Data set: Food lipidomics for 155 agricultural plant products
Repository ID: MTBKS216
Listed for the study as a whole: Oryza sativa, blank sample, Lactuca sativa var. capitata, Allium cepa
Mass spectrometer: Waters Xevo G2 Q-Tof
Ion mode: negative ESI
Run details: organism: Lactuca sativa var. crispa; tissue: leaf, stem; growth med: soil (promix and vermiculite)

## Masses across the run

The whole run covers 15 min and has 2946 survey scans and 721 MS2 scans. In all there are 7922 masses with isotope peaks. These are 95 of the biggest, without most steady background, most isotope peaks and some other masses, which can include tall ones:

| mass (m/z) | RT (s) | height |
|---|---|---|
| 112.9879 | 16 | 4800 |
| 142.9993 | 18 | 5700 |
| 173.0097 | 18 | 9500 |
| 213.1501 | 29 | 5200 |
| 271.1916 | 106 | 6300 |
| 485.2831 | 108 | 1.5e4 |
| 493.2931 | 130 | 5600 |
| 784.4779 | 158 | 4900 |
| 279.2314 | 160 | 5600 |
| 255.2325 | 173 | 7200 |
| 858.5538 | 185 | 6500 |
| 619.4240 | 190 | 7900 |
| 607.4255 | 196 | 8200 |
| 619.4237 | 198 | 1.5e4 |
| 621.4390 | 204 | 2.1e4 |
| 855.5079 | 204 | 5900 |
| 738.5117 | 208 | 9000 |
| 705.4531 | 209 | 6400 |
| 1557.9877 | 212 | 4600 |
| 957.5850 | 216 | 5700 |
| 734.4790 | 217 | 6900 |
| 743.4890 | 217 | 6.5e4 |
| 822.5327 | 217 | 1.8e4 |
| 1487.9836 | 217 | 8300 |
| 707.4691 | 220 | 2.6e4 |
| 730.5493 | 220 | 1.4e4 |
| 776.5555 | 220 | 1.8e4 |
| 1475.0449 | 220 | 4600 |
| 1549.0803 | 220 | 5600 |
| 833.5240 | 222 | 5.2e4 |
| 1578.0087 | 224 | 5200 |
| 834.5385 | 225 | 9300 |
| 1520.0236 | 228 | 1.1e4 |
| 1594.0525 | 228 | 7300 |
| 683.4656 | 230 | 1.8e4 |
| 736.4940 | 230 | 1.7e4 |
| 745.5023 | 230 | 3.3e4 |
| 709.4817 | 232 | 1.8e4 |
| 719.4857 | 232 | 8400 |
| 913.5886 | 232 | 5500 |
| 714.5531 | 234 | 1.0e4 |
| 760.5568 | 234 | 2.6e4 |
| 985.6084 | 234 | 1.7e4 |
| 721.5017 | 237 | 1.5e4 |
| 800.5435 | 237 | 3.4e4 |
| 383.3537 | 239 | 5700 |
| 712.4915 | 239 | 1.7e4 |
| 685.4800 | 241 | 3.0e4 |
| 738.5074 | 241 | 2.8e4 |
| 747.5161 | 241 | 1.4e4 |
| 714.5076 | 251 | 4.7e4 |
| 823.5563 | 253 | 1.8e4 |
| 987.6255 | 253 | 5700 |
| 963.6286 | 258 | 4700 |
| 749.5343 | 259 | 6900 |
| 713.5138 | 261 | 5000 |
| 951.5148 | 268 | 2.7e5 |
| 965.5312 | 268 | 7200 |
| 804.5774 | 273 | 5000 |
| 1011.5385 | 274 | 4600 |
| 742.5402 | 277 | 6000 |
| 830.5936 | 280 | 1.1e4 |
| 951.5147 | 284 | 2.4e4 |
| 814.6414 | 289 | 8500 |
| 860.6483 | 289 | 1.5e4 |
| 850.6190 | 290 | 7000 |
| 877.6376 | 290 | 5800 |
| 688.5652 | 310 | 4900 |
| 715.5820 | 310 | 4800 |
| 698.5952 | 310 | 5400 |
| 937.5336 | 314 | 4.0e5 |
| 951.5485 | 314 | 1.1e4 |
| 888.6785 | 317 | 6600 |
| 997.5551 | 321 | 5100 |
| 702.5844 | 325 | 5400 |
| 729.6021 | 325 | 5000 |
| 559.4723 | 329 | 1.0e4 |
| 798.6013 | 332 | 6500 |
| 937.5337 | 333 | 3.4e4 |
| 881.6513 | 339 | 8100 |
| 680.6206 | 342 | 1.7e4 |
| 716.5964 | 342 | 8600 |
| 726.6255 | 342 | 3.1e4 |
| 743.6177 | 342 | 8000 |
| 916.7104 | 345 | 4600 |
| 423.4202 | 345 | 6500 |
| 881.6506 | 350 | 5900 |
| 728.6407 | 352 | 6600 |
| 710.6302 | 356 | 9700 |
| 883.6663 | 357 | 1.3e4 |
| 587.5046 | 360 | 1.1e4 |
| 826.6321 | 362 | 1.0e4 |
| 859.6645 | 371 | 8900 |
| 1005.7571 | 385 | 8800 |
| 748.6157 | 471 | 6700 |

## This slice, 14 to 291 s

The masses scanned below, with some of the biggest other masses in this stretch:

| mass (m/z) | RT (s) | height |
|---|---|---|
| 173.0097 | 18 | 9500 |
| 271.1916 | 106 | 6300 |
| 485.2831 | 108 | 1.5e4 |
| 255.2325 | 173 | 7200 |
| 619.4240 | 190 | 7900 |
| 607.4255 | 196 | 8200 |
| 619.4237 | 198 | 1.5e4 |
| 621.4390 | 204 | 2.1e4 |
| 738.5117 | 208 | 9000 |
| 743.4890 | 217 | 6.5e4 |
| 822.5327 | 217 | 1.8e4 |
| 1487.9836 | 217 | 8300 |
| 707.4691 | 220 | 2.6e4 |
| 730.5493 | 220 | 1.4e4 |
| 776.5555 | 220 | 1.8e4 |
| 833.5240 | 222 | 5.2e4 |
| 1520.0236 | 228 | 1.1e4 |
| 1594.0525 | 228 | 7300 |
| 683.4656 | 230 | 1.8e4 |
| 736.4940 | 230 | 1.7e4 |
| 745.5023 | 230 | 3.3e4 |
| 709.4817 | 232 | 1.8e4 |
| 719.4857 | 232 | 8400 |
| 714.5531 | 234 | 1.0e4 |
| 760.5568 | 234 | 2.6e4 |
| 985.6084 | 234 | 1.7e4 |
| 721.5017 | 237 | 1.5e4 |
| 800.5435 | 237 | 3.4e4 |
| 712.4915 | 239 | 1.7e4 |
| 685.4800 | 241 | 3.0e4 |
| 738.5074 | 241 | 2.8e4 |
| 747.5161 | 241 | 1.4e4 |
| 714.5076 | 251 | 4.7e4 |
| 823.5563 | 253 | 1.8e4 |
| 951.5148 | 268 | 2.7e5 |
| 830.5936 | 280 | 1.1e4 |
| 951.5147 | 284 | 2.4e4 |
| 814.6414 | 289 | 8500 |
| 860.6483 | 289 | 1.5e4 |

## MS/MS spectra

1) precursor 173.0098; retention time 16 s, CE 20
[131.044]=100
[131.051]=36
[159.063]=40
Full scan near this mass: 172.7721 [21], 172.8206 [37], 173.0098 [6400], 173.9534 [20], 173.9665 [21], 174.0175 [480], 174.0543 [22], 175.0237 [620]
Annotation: Tentative composition C6H5O6-. A better scan would help confirm this. Much of the strong signal is not assigned to this ion.

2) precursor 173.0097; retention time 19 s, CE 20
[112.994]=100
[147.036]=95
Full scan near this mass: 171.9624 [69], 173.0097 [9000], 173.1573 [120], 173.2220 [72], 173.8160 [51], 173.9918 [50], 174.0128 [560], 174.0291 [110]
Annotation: Tentative composition C6H5O6-. A better scan would help confirm this. Much of the strong signal is not assigned to this ion.

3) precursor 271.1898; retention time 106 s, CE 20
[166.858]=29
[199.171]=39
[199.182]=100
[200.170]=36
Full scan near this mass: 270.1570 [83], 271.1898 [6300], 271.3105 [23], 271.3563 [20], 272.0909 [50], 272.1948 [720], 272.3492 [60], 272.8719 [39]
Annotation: Tentative composition C15H27O4-. Much of the strong signal is not assigned to this ion.

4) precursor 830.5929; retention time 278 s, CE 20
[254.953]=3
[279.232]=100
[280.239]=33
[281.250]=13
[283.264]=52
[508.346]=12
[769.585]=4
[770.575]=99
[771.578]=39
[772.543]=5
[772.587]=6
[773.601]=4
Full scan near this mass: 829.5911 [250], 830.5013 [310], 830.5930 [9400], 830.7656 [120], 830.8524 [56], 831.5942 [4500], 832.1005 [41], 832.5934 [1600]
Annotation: phosphatidylcholine; PC 18:0_18:2; C44H84NO8P; [M+HCOO]-.

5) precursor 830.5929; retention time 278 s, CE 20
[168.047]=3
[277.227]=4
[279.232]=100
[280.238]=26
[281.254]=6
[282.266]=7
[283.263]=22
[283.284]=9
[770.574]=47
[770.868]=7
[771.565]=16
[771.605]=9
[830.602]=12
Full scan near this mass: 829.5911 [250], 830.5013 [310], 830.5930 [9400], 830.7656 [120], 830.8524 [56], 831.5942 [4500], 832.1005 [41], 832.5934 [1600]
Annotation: phosphatidylcholine; PC 18:0_18:2; C44H84NO8P; [M+HCOO]-.

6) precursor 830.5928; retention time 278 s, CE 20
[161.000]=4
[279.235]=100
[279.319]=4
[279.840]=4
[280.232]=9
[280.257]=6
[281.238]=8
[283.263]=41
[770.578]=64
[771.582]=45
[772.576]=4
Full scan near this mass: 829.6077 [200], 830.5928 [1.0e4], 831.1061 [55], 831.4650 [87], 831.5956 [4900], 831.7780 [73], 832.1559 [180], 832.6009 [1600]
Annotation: Fragments are those of a phosphatidylcholine. Mass fits PC 18:0_18:2, C44H84NO8P, as [M+HCOO]-.

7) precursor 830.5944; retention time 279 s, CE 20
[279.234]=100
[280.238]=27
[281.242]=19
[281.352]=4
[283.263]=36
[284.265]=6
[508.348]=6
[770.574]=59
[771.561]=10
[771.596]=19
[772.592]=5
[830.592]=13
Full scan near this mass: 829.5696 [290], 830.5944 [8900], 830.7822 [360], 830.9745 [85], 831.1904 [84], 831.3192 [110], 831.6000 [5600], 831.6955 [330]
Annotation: Fragments are those of a phosphatidylcholine. Mass fits PC 18:0_18:2, C44H84NO8P, as [M+HCOO]-.

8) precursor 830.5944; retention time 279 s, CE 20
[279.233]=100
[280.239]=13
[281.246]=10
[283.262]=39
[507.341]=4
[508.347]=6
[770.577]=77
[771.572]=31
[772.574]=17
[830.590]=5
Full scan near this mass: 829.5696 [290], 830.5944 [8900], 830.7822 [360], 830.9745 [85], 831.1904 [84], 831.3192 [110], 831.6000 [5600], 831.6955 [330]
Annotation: Level 3: PC 18:0_18:2 | C44H84NO8P | [M+HCOO]-.

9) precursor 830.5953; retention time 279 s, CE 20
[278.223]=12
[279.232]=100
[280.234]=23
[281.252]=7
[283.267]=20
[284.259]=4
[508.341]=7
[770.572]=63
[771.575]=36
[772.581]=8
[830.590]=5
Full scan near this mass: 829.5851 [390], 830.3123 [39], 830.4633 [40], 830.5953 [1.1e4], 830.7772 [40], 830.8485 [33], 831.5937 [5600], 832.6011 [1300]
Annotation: Peaks explained: 283.267 C18H35O2-, 281.252 C18H33O2-, 279.232 C18H31O2-. Lipid: PC 36:2 (C44H84NO8P, [M+HCOO]-).

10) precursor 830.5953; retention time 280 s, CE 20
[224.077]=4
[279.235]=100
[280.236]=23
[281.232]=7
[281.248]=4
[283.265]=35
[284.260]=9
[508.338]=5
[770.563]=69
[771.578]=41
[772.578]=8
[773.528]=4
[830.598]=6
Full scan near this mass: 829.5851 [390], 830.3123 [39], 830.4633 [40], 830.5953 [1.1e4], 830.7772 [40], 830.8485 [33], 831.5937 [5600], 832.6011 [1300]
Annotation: Level 3: PC 18:0_18:2 | C44H84NO8P | [M+HCOO]-.

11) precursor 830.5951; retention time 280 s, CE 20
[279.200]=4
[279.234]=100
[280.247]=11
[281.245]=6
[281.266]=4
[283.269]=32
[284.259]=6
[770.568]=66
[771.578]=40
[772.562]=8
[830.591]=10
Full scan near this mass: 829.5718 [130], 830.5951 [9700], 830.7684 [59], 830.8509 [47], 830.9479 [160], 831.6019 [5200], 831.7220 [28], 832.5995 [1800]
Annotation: Likely formula C44H84NO8P ([M+HCOO]-, ion C45H85NO10P-). Likely class: Glycerophospholipids.

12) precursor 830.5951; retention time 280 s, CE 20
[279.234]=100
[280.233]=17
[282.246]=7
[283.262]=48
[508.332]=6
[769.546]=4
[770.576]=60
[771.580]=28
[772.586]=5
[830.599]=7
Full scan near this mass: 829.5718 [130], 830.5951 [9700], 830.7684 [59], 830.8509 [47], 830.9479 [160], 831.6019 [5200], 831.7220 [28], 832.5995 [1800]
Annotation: Lipid: PC 18:0_18:2 (C44H84NO8P, [M+HCOO]-).

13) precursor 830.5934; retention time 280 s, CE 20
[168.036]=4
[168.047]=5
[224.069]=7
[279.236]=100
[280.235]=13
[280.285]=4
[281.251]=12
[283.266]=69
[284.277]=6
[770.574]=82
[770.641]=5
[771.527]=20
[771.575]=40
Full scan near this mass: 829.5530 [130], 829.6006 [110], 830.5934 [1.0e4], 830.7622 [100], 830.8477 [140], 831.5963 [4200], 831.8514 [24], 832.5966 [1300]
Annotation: [M+HCOO]- of PC 18:0_18:2, C44H84NO8P (rule-based lipid annotation). Double-bond positions are not determined.

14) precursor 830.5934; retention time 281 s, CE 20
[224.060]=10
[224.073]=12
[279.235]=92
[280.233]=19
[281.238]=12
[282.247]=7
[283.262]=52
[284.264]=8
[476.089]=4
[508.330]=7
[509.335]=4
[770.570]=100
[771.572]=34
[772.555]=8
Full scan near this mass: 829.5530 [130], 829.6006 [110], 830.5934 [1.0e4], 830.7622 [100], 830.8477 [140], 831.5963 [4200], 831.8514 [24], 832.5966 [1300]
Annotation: Fragments are those of a phosphatidylcholine. Mass fits PC 18:0_18:2, C44H84NO8P, as [M+HCOO]-.

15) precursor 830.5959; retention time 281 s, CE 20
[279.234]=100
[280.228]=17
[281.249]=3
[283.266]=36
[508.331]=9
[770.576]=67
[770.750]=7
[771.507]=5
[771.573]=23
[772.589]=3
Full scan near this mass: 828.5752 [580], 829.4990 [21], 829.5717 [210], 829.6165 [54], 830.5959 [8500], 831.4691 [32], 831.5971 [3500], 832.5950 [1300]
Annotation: Lipid: PC 18:0_18:2 (C44H84NO8P, [M+HCOO]-). Chain lengths come from the fragments; sn-positions and double-bond positions are open.

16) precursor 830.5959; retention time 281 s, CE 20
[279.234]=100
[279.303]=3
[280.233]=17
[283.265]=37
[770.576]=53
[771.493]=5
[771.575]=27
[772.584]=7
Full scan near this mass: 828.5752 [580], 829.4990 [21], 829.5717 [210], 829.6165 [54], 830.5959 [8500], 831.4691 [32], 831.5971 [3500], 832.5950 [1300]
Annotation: The fragments point to phosphatidylcholine: PC 18:0_18:2, C44H84NO8P, [M+HCOO]-.

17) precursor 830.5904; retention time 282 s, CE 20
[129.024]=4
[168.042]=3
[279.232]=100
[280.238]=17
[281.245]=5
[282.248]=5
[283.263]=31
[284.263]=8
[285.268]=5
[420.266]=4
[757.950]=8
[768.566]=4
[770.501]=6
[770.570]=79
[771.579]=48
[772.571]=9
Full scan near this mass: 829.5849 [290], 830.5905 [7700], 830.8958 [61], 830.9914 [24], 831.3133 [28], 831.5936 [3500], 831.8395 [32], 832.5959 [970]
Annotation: Peaks explained: 770.570 C43H81NO8P-, 279.232 C18H31O2-. [M+HCOO]- of PC 18:0_18:2, C44H84NO8P (rule-based lipid annotation). Double-bond positions are not determined.

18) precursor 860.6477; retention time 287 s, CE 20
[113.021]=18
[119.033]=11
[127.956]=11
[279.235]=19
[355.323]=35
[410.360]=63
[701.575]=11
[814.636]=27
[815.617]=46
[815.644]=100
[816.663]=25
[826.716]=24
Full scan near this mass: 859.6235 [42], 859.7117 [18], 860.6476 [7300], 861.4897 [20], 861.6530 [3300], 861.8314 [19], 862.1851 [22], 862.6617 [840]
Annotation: Fragment formulas: 816.663 C46H90NO10-, 814.636 C46H88NO10-, 410.360 C25H48NO3-, 355.323 C22H43O3-. Composition C47H90NO12-; not identified further. Likely class: Sphingolipids.

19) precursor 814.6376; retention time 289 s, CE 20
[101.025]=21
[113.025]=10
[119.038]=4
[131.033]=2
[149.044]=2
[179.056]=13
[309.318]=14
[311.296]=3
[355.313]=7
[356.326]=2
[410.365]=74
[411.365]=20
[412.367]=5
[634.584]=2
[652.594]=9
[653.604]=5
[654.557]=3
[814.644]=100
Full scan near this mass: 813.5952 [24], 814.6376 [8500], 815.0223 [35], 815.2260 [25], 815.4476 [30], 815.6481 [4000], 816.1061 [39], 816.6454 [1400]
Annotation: Appears at about the same time as scan 18, and together they fit one molecule, C46H89NO10, as [M+HCOO]- there and [M-H]- here. Tentatively the lipid HexCer 40:1;O4 (C46H89NO10, [M-H]-).

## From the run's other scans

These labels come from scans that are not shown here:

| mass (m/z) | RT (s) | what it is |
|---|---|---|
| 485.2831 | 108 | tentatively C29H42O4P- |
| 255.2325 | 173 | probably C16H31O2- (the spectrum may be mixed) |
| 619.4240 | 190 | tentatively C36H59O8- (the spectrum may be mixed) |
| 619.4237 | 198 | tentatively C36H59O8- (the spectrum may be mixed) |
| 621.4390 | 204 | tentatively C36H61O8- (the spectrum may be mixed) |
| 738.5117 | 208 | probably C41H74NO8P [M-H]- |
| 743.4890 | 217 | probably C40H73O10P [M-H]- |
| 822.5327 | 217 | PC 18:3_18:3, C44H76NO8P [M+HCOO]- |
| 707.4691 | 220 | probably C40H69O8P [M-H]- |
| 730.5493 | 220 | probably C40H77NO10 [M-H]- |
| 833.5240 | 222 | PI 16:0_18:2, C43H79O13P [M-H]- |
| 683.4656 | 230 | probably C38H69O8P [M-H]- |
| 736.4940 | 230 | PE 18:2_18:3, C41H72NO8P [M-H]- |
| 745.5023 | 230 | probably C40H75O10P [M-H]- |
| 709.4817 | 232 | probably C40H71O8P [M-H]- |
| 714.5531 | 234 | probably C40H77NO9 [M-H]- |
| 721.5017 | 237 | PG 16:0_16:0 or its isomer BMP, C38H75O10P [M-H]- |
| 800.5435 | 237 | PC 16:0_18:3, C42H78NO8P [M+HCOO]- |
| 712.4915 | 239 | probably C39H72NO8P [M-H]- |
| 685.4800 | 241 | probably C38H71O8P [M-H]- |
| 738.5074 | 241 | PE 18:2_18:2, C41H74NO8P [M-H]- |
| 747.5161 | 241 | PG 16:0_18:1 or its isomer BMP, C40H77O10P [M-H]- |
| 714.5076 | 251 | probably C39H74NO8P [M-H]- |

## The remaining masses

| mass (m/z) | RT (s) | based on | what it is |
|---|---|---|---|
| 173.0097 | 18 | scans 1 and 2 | tentatively C6H5O6- (the spectrum may be mixed) |
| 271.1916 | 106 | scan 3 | tentatively C15H27O4- (the spectrum may be mixed) |
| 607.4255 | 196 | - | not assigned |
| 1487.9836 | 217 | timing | probably [2M-H]- of the molecule that gives 743.4890 (C40H73O10P) |
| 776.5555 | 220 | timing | probably [M+HCOO]- of the molecule that gives 730.5493 (C40H77NO10) |
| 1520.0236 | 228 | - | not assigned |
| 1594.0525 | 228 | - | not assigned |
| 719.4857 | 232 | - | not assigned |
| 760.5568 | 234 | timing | probably [M+HCOO]- of the molecule that gives 714.5531 (C40H77NO9) |
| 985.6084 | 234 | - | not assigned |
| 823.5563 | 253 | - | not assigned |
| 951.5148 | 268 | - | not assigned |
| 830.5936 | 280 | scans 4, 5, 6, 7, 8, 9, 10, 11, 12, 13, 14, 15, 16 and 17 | PC 18:0_18:2, C44H84NO8P [M+HCOO]- |
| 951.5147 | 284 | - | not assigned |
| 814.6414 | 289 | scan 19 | tentatively HexCer 40:1;O4, C46H89NO10 [M-H]- |
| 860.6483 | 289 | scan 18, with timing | probably [M+HCOO]- of the molecule that gives 814.6414 (tentatively HexCer 40:1;O4) |

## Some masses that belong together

- At 217 s, 2 masses probably come from one molecule, C40H73O10P: 743.4890 [M-H]- and 1487.9836 [2M-H]-.
- At 220 s, 2 masses probably come from one molecule, C40H77NO10: 730.5493 [M-H]- and 776.5555 [M+HCOO]-.
- At 234 s, 2 masses probably come from one molecule, C40H77NO9: 714.5531 [M-H]- and 760.5568 [M+HCOO]-.
- At 289 s, 2 masses probably come from one molecule, tentatively HexCer 40:1;O4 (C46H89NO10): 814.6414 [M-H]- and 860.6483 [M+HCOO]-.